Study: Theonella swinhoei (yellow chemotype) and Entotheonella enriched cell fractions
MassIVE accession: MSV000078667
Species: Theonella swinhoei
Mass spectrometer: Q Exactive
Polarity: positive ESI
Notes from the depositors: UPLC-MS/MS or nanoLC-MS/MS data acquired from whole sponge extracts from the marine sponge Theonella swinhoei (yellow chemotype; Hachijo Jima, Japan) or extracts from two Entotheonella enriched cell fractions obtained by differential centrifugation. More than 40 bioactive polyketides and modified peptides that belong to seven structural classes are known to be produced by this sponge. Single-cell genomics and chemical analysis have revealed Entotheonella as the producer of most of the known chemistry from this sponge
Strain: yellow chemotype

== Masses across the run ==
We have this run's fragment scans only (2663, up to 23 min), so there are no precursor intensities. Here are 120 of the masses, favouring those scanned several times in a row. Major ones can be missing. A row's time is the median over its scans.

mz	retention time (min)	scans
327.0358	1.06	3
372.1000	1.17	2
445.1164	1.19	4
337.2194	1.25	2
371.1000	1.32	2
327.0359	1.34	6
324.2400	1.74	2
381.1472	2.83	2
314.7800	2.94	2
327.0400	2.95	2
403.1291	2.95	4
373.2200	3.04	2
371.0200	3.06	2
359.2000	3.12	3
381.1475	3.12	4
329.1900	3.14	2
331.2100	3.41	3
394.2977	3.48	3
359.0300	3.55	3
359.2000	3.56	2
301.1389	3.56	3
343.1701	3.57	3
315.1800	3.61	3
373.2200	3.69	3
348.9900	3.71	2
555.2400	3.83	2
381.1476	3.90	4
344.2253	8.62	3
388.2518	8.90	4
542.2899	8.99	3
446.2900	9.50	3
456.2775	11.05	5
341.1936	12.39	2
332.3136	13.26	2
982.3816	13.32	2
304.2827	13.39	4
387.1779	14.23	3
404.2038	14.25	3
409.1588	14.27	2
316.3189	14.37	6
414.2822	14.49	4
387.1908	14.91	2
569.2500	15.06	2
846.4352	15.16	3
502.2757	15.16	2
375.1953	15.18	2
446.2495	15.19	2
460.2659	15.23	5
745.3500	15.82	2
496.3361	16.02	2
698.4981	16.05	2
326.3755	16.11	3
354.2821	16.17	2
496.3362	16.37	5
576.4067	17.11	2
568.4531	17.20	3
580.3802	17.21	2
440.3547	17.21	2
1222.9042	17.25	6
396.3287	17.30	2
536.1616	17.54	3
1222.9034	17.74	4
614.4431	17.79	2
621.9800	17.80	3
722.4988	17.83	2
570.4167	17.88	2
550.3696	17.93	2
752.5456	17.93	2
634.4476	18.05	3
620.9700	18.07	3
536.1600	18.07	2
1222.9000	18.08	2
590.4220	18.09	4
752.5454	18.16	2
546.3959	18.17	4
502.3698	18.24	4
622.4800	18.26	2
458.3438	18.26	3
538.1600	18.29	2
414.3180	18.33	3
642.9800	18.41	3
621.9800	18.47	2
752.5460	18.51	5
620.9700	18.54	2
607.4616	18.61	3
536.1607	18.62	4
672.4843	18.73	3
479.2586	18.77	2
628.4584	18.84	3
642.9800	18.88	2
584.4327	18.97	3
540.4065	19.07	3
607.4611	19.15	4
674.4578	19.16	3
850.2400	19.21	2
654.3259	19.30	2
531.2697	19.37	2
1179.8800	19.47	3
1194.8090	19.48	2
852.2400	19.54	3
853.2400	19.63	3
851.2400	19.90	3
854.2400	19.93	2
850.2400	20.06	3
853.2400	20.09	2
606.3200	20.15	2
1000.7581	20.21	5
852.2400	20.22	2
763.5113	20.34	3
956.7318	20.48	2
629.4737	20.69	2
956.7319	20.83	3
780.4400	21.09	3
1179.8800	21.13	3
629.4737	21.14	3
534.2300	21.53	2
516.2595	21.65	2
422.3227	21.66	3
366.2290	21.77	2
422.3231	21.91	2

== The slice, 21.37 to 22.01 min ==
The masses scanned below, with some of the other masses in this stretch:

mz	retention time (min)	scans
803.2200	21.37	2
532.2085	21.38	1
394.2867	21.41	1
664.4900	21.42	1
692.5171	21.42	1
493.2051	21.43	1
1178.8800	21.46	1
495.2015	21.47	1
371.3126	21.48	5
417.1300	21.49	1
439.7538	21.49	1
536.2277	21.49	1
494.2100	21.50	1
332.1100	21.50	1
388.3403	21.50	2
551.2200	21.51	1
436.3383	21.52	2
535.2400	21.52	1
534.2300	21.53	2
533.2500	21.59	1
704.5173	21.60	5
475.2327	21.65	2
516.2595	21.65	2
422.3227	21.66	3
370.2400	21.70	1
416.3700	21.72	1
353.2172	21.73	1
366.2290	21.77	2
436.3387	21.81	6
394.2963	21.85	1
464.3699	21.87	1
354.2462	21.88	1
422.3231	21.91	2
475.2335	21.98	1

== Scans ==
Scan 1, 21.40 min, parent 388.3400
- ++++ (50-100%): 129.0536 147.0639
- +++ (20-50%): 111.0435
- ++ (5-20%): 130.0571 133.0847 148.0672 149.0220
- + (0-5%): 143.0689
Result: Di(2-ethylhexyl) adipate, CCCCC(CC)COC(=O)CCCCC(=O)OCC(CC)CCCC or a close isomer (C22H42O4, [M+NH4]+).
Structure candidates for C22H42O4 [M+NH4]+, most likely first: Di(2-ethylhexyl) adipate, CCCCC(CC)COC(=O)CCCCC(=O)OCC(CC)CCCC: 0.45; other: 0.55
Assigned peaks: 111.0435 C6H7O2+; 129.0536 C6H9O3+; 143.0689 C7H11O3+; 147.0639 C6H11O4+

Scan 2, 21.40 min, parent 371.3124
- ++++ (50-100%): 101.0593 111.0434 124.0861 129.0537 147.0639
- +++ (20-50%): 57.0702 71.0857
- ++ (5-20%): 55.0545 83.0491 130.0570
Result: [M+H]+ of C22H42O4, probably Di(2-ethylhexyl) adipate, CCCCC(CC)COC(=O)CCCCC(=O)OCC(CC)CCCC.
Structure candidates for C22H42O4 [M+H]+, most likely first: Di(2-ethylhexyl) adipate, CCCCC(CC)COC(=O)CCCCC(=O)OCC(CC)CCCC: 0.87; other: 0.13
Assigned peaks: 55.0545 C4H7+; 57.0702 C4H9+ from *CCCC; 71.0857 C5H11+; 83.0491 C5H7O+; 101.0593 C5H9O2+; 111.0434 C6H7O2+; 129.0537 C6H9O3+; 147.0639 C6H11O4+

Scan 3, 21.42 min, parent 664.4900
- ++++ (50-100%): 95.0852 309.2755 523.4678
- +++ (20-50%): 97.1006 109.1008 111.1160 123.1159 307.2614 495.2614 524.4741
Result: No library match. Formula: undetermined. Fragments with one fitting formula: 123.1159 C9H15+, 111.1160 C8H15+, 109.1008 C8H13+, 97.1006 C7H13+, 95.0852 C7H11+.

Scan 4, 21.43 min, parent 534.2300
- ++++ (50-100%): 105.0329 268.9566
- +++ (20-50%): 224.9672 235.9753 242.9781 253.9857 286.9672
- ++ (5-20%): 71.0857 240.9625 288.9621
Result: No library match. Formula: undetermined. Fragments with one fitting formula: 71.0857 C5H11+.

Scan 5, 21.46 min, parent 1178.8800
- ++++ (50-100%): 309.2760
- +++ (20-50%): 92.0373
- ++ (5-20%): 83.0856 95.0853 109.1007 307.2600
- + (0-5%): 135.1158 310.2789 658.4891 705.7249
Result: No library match. Formula: undetermined. Fragments with one fitting formula: 109.1007 C8H13+, 95.0853 C7H11+, 83.0856 C6H11+.

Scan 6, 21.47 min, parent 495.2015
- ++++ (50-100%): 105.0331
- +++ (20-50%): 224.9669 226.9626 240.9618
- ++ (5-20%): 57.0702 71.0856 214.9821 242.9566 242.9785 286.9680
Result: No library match. Formula: undetermined. Fragments with one fitting formula: 71.0856 C5H11+, 57.0702 C4H9+.

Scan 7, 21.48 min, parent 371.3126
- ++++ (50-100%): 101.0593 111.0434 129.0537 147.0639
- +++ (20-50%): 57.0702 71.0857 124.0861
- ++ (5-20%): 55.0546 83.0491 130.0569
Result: Neutral formula C22H42O4 ([M+H]+); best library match Di(2-ethylhexyl) adipate, SMILES CCCCC(CC)COC(=O)CCCCC(=O)OCC(CC)CCCC.
Assigned peaks: 55.0546 C4H7+; 57.0702 C4H9+ from *CCCC; 71.0857 C5H11+; 83.0491 C5H7O+; 101.0593 C5H9O2+; 111.0434 C6H7O2+; 129.0537 C6H9O3+; 147.0639 C6H11O4+

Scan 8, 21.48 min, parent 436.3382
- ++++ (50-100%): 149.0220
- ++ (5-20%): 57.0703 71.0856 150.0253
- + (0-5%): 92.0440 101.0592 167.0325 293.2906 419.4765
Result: Ion C26H46NO4+, likely [M+NH4]+ of C26H42O4; structure open.
Structure candidates for C26H42O4 [M+NH4]+, most likely first: Dinonyl phthalate, CCCCCCCCCOC(=O)c1ccccc1C(=O)OCCCCCCCCC: 0.11; Octyl decyl phthalate, CCCCCCCCCCOC(=O)c1ccccc1C(=O)OCCCCCCCC: 0.05; 1-O-heptyl 2-O-undecyl benzene-1,2-dicarboxylate, CCCCCCCCCCCOC(=O)c1ccccc1C(=O)OCCCCCCC: 0.04; bis(2-ethylheptyl) benzene-1,2-dicarboxylate, CCCCCC(CC)COC(=O)c1ccccc1C(=O)OCC(CC)CCCCC: 0.03; other: 0.77
Assigned peaks: 57.0703 C4H9+; 71.0856 C5H11+; 149.0220 C8H5O3+

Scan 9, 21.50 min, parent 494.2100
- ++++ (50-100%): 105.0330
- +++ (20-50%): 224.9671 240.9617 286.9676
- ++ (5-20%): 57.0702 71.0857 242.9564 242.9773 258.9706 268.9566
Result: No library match. Formula: undetermined. Fragments with one fitting formula: 71.0857 C5H11+, 57.0702 C4H9+.

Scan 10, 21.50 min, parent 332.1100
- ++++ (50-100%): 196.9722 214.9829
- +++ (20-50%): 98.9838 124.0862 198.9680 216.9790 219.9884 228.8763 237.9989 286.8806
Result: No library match. Formula: undetermined. Fragments with one fitting formula: 124.0862 C6H10N3+.

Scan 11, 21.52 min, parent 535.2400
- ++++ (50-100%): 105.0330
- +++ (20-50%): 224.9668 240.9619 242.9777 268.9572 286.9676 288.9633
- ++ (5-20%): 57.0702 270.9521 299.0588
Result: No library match. Formula: undetermined. Fragments with one fitting formula: 57.0702 C4H9+.

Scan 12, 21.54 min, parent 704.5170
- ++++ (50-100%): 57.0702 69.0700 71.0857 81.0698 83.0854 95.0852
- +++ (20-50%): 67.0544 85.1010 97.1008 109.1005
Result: Ion C38H75NO8P+, likely [M+H]+ of C38H74NO8P; structure open. Likely class: Glycerophospholipids.
Assigned peaks: 57.0702 C4H9+; 67.0544 C5H7+; 69.0700 C5H9+; 71.0857 C5H11+; 81.0698 C6H9+; 83.0854 C6H11+; 85.1010 C6H13+; 95.0852 C7H11+; 97.1008 C7H13+; 109.1005 C8H13+

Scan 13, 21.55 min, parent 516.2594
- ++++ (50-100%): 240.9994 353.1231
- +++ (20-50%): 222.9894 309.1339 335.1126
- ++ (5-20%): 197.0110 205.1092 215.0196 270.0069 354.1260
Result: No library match. Formula: undetermined.

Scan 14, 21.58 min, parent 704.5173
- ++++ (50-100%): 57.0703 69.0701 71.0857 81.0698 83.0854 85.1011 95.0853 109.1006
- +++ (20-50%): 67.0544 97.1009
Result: Ion formula C38H75NO8P+; adduct and structure open. Likely class: Glycerophospholipids.
Assigned peaks: 57.0703 C4H9+; 67.0544 C5H7+; 69.0701 C5H9+; 71.0857 C5H11+; 81.0698 C6H9+; 83.0854 C6H11+; 85.1011 C6H13+; 95.0853 C7H11+; 97.1009 C7H13+; 109.1006 C8H13+

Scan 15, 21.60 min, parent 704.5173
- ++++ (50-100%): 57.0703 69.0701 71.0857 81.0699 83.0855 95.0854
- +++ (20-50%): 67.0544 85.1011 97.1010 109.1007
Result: Ion C38H75NO8P+, likely [M+H]+ of C38H74NO8P; structure open. Likely class: Glycerophospholipids.
Assigned peaks: 57.0703 C4H9+; 67.0544 C5H7+; 69.0701 C5H9+; 71.0857 C5H11+; 81.0699 C6H9+; 83.0855 C6H11+; 85.1011 C6H13+; 95.0854 C7H11+; 97.1010 C7H13+; 109.1007 C8H13+

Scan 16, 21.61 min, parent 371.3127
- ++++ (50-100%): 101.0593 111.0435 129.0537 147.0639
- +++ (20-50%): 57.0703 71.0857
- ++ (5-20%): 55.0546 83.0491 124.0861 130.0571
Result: Di(2-ethylhexyl) adipate, C22H42O4, [M+H]+, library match (level 2). SMILES C(OC(=O)CCCCC(=O)OCC(CC)CCCC)C(CC)CCCC.
Assigned peaks: 55.0546 C4H7+; 57.0703 C4H9+ from *CCCC; 71.0857 C5H11+; 83.0491 C5H7O+; 101.0593 C5H9O2+; 111.0435 C6H7O2+; 129.0537 C6H9O3+; 147.0639 C6H11O4+

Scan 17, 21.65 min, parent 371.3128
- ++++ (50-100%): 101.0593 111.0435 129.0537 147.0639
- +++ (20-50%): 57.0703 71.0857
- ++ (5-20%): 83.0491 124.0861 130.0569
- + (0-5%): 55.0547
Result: Neutral formula C22H42O4 ([M+H]+); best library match Di(2-ethylhexyl) adipate, SMILES CCCCC(CC)COC(=O)CCCCC(=O)OCC(CC)CCCC. No standard was run, so an isomer is possible.
Assigned peaks: 55.0547 C4H7+; 57.0703 C4H9+ from *CCCC; 71.0857 C5H11+; 83.0491 C5H7O+; 101.0593 C5H9O2+; 111.0435 C6H7O2+; 129.0537 C6H9O3+; 147.0639 C6H11O4+

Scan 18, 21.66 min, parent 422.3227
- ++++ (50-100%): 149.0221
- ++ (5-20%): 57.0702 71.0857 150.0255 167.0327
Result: Ion C25H44NO4+, likely [M+NH4]+ of C25H40O4; structure open.
Assigned peaks: 57.0702 C4H9+; 71.0857 C5H11+; 149.0221 C8H5O3+; 167.0327 C8H7O4+

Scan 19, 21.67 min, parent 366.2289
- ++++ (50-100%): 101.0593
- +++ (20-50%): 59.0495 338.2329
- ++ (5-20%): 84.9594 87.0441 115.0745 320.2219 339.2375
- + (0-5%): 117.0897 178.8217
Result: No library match. Formula: undetermined. Fragments with one fitting formula: 115.0745 C6H11O2+, 101.0593 C5H9O2+, 87.0441 C4H7O2+.

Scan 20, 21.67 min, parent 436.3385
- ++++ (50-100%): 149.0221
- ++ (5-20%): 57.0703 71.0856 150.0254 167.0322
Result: Ion C26H46NO4+, likely [M+NH4]+ of C26H42O4; structure open.
Structure candidates for C26H42O4 [M+NH4]+, most likely first: Dinonyl phthalate, CCCCCCCCCOC(=O)c1ccccc1C(=O)OCCCCCCCCC: 0.11; Octyl decyl phthalate, CCCCCCCCCCOC(=O)c1ccccc1C(=O)OCCCCCCCC: 0.05; 1-O-heptyl 2-O-undecyl benzene-1,2-dicarboxylate, CCCCCCCCCCCOC(=O)c1ccccc1C(=O)OCCCCCCC: 0.04; bis(2-ethylheptyl) benzene-1,2-dicarboxylate, CCCCCC(CC)COC(=O)c1ccccc1C(=O)OCC(CC)CCCCC: 0.03; other: 0.77
Assigned peaks: 57.0703 C4H9+; 71.0856 C5H11+; 149.0221 C8H5O3+; 167.0322 C8H7O4+

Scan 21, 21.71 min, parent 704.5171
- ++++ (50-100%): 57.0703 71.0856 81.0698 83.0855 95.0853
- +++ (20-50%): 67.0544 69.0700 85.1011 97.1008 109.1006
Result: Ion formula C38H75NO8P+; adduct and structure open.
Assigned peaks: 57.0703 C4H9+; 67.0544 C5H7+; 69.0700 C5H9+; 71.0856 C5H11+; 81.0698 C6H9+; 83.0855 C6H11+; 85.1011 C6H13+; 95.0853 C7H11+; 97.1008 C7H13+; 109.1006 C8H13+

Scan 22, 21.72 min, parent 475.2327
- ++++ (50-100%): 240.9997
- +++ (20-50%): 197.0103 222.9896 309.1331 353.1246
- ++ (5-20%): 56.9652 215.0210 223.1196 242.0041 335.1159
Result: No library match. Formula: undetermined.

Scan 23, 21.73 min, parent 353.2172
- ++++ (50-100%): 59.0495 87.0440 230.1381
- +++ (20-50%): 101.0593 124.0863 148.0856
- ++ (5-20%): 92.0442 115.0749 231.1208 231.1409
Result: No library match. Formula: undetermined. Fragments with one fitting formula: 148.0856 C8H10N3+, 124.0863 C6H10N3+, 115.0749 C6H11O2+, 101.0593 C5H9O2+, 87.0440 C4H7O2+.

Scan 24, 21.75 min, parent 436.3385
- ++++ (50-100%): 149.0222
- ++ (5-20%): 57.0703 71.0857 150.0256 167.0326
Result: Ion C26H46NO4+, likely [M+NH4]+ of C26H42O4; structure open.
Structure candidates for C26H42O4 [M+NH4]+, most likely first: Dinonyl phthalate, CCCCCCCCCOC(=O)c1ccccc1C(=O)OCCCCCCCCC: 0.11; Octyl decyl phthalate, CCCCCCCCCCOC(=O)c1ccccc1C(=O)OCCCCCCCC: 0.05; 1-O-heptyl 2-O-undecyl benzene-1,2-dicarboxylate, CCCCCCCCCCCOC(=O)c1ccccc1C(=O)OCCCCCCC: 0.04; bis(2-ethylheptyl) benzene-1,2-dicarboxylate, CCCCCC(CC)COC(=O)c1ccccc1C(=O)OCC(CC)CCCCC: 0.03; other: 0.77
Assigned peaks: 57.0703 C4H9+; 71.0857 C5H11+; 149.0222 C8H5O3+; 167.0326 C8H7O4+

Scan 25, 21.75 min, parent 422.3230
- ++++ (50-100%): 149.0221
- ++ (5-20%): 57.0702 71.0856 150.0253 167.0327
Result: Ion C25H44NO4+, likely [M+NH4]+ of C25H40O4; structure open. Likely class: Benzene and substituted derivatives.
Assigned peaks: 57.0702 C4H9+; 71.0856 C5H11+; 149.0221 C8H5O3+; 167.0327 C8H7O4+

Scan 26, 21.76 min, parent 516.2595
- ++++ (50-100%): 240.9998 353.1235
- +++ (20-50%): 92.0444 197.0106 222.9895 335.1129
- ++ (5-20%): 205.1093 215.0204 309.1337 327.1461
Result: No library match. Tentative formulas, best first: C25H42NO8S+ 0.16.

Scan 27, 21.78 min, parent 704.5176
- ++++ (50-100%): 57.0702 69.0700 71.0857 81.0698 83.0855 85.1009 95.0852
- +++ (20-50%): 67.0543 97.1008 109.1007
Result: Ion formula C38H75NO8P+; adduct and structure open.
Assigned peaks: 57.0702 C4H9+; 67.0543 C5H7+; 69.0700 C5H9+; 71.0857 C5H11+; 81.0698 C6H9+; 83.0855 C6H11+; 85.1009 C6H13+; 95.0852 C7H11+; 97.1008 C7H13+; 109.1007 C8H13+

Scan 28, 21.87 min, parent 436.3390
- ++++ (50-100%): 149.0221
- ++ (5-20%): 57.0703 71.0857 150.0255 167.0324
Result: Ion C26H46NO4+, likely [M+NH4]+ of C26H42O4; structure open.
Structure candidates for C26H42O4 [M+NH4]+, most likely first: Dinonyl phthalate, CCCCCCCCCOC(=O)c1ccccc1C(=O)OCCCCCCCCC: 0.11; Octyl decyl phthalate, CCCCCCCCCCOC(=O)c1ccccc1C(=O)OCCCCCCCC: 0.05; 1-O-heptyl 2-O-undecyl benzene-1,2-dicarboxylate, CCCCCCCCCCCOC(=O)c1ccccc1C(=O)OCCCCCCC: 0.04; bis(2-ethylheptyl) benzene-1,2-dicarboxylate, CCCCCC(CC)COC(=O)c1ccccc1C(=O)OCC(CC)CCCCC: 0.03; other: 0.77
Assigned peaks: 57.0703 C4H9+; 71.0857 C5H11+; 149.0221 C8H5O3+; 167.0324 C8H7O4+

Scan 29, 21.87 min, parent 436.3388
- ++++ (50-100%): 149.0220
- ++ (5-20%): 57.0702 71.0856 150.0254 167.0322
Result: Ion C26H46NO4+, likely [M+NH4]+ of C26H42O4; structure open.
Structure candidates for C26H42O4 [M+NH4]+, most likely first: Dinonyl phthalate, CCCCCCCCCOC(=O)c1ccccc1C(=O)OCCCCCCCCC: 0.11; Octyl decyl phthalate, CCCCCCCCCCOC(=O)c1ccccc1C(=O)OCCCCCCCC: 0.05; 1-O-heptyl 2-O-undecyl benzene-1,2-dicarboxylate, CCCCCCCCCCCOC(=O)c1ccccc1C(=O)OCCCCCCC: 0.04; bis(2-ethylheptyl) benzene-1,2-dicarboxylate, CCCCCC(CC)COC(=O)c1ccccc1C(=O)OCC(CC)CCCCC: 0.03; other: 0.77
Assigned peaks: 57.0702 C4H9+; 71.0856 C5H11+; 149.0220 C8H5O3+; 167.0322 C8H7O4+

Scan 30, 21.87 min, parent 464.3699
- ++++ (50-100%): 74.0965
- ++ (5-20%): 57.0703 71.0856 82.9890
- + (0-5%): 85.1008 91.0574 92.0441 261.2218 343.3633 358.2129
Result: Best ion formula, uncertain: C28H50NO4+.
Assigned peaks: 57.0703 C4H9+; 71.0856 C5H11+; 85.1008 C6H13+

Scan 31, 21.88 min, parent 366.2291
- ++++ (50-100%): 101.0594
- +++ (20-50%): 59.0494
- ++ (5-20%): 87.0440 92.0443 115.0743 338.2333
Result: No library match. Formula: undetermined. Fragments with one fitting formula: 101.0594 C5H9O2+, 87.0440 C4H7O2+, 59.0494 C3H7O+.

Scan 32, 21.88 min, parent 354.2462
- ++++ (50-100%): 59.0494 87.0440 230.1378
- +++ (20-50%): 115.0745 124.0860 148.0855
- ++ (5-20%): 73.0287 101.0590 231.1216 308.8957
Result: Ion C16H36NO7+, likely [M+NH4]+ of C16H32O7; structure open.
Assigned peaks: 59.0494 C3H7O+; 73.0287 C3H5O2+; 87.0440 C4H7O2+; 101.0590 C5H9O2+; 115.0745 C6H11O2+

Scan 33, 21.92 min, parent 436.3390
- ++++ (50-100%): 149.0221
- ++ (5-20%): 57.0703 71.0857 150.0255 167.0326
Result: Ion C26H46NO4+, likely [M+NH4]+ of C26H42O4; structure open.
Structure candidates for C26H42O4 [M+NH4]+, most likely first: Dinonyl phthalate, CCCCCCCCCOC(=O)c1ccccc1C(=O)OCCCCCCCCC: 0.11; Octyl decyl phthalate, CCCCCCCCCCOC(=O)c1ccccc1C(=O)OCCCCCCCC: 0.05; 1-O-heptyl 2-O-undecyl benzene-1,2-dicarboxylate, CCCCCCCCCCCOC(=O)c1ccccc1C(=O)OCCCCCCC: 0.04; bis(2-ethylheptyl) benzene-1,2-dicarboxylate, CCCCCC(CC)COC(=O)c1ccccc1C(=O)OCC(CC)CCCCC: 0.03; other: 0.77
Assigned peaks: 57.0703 C4H9+; 71.0857 C5H11+; 149.0221 C8H5O3+; 167.0326 C8H7O4+

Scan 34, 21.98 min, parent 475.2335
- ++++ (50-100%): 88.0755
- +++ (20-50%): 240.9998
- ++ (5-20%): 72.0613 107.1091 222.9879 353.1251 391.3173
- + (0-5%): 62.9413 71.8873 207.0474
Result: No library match. Tentative formulas, best first: C18H36N4NaO9+ 0.08. Fragments with one fitting formula: 88.0755 C4H10NO+.

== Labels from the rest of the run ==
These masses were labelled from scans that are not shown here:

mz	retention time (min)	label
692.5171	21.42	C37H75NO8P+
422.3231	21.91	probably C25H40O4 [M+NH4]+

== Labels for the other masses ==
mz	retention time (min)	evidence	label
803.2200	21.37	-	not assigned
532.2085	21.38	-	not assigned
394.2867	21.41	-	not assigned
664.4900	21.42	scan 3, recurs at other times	not assigned (perhaps background, or a peak's tail)
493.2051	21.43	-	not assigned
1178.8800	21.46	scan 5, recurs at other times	not assigned (perhaps background, or a peak's tail)
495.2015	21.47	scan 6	not assigned
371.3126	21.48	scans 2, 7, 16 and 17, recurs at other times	likely Di(2-ethylhexyl) adipate, C22H42O4 [M+H]+, usually a lab contaminant (perhaps background, or a peak's tail)
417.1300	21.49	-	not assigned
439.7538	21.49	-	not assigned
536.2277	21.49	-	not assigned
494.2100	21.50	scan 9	not assigned
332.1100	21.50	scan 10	not assigned
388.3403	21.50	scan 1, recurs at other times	Di(2-ethylhexyl) adipate or an isomer, C22H42O4 [M+NH4]+, usually a lab contaminant (perhaps background, or a peak's tail)
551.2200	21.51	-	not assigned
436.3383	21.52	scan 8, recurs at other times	probably C26H42O4 [M+NH4]+ (perhaps background, or a peak's tail)
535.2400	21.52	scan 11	not assigned
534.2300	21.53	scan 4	not assigned
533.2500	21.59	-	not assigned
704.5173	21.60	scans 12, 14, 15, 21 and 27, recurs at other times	probably C38H74NO8P [M+H]+ (perhaps background, or a peak's tail)
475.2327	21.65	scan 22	not assigned
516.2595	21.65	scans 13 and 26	not assigned
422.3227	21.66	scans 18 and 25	probably C25H40O4 [M+NH4]+
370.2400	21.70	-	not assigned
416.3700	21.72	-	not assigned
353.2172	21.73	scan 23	not assigned
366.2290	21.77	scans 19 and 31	not assigned
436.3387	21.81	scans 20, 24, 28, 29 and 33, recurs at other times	probably C26H42O4 [M+NH4]+ (perhaps background, or a peak's tail)
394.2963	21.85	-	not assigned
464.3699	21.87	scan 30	tentatively C28H50NO4+
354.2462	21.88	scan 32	probably C16H32O7 [M+NH4]+
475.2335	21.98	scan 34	not assigned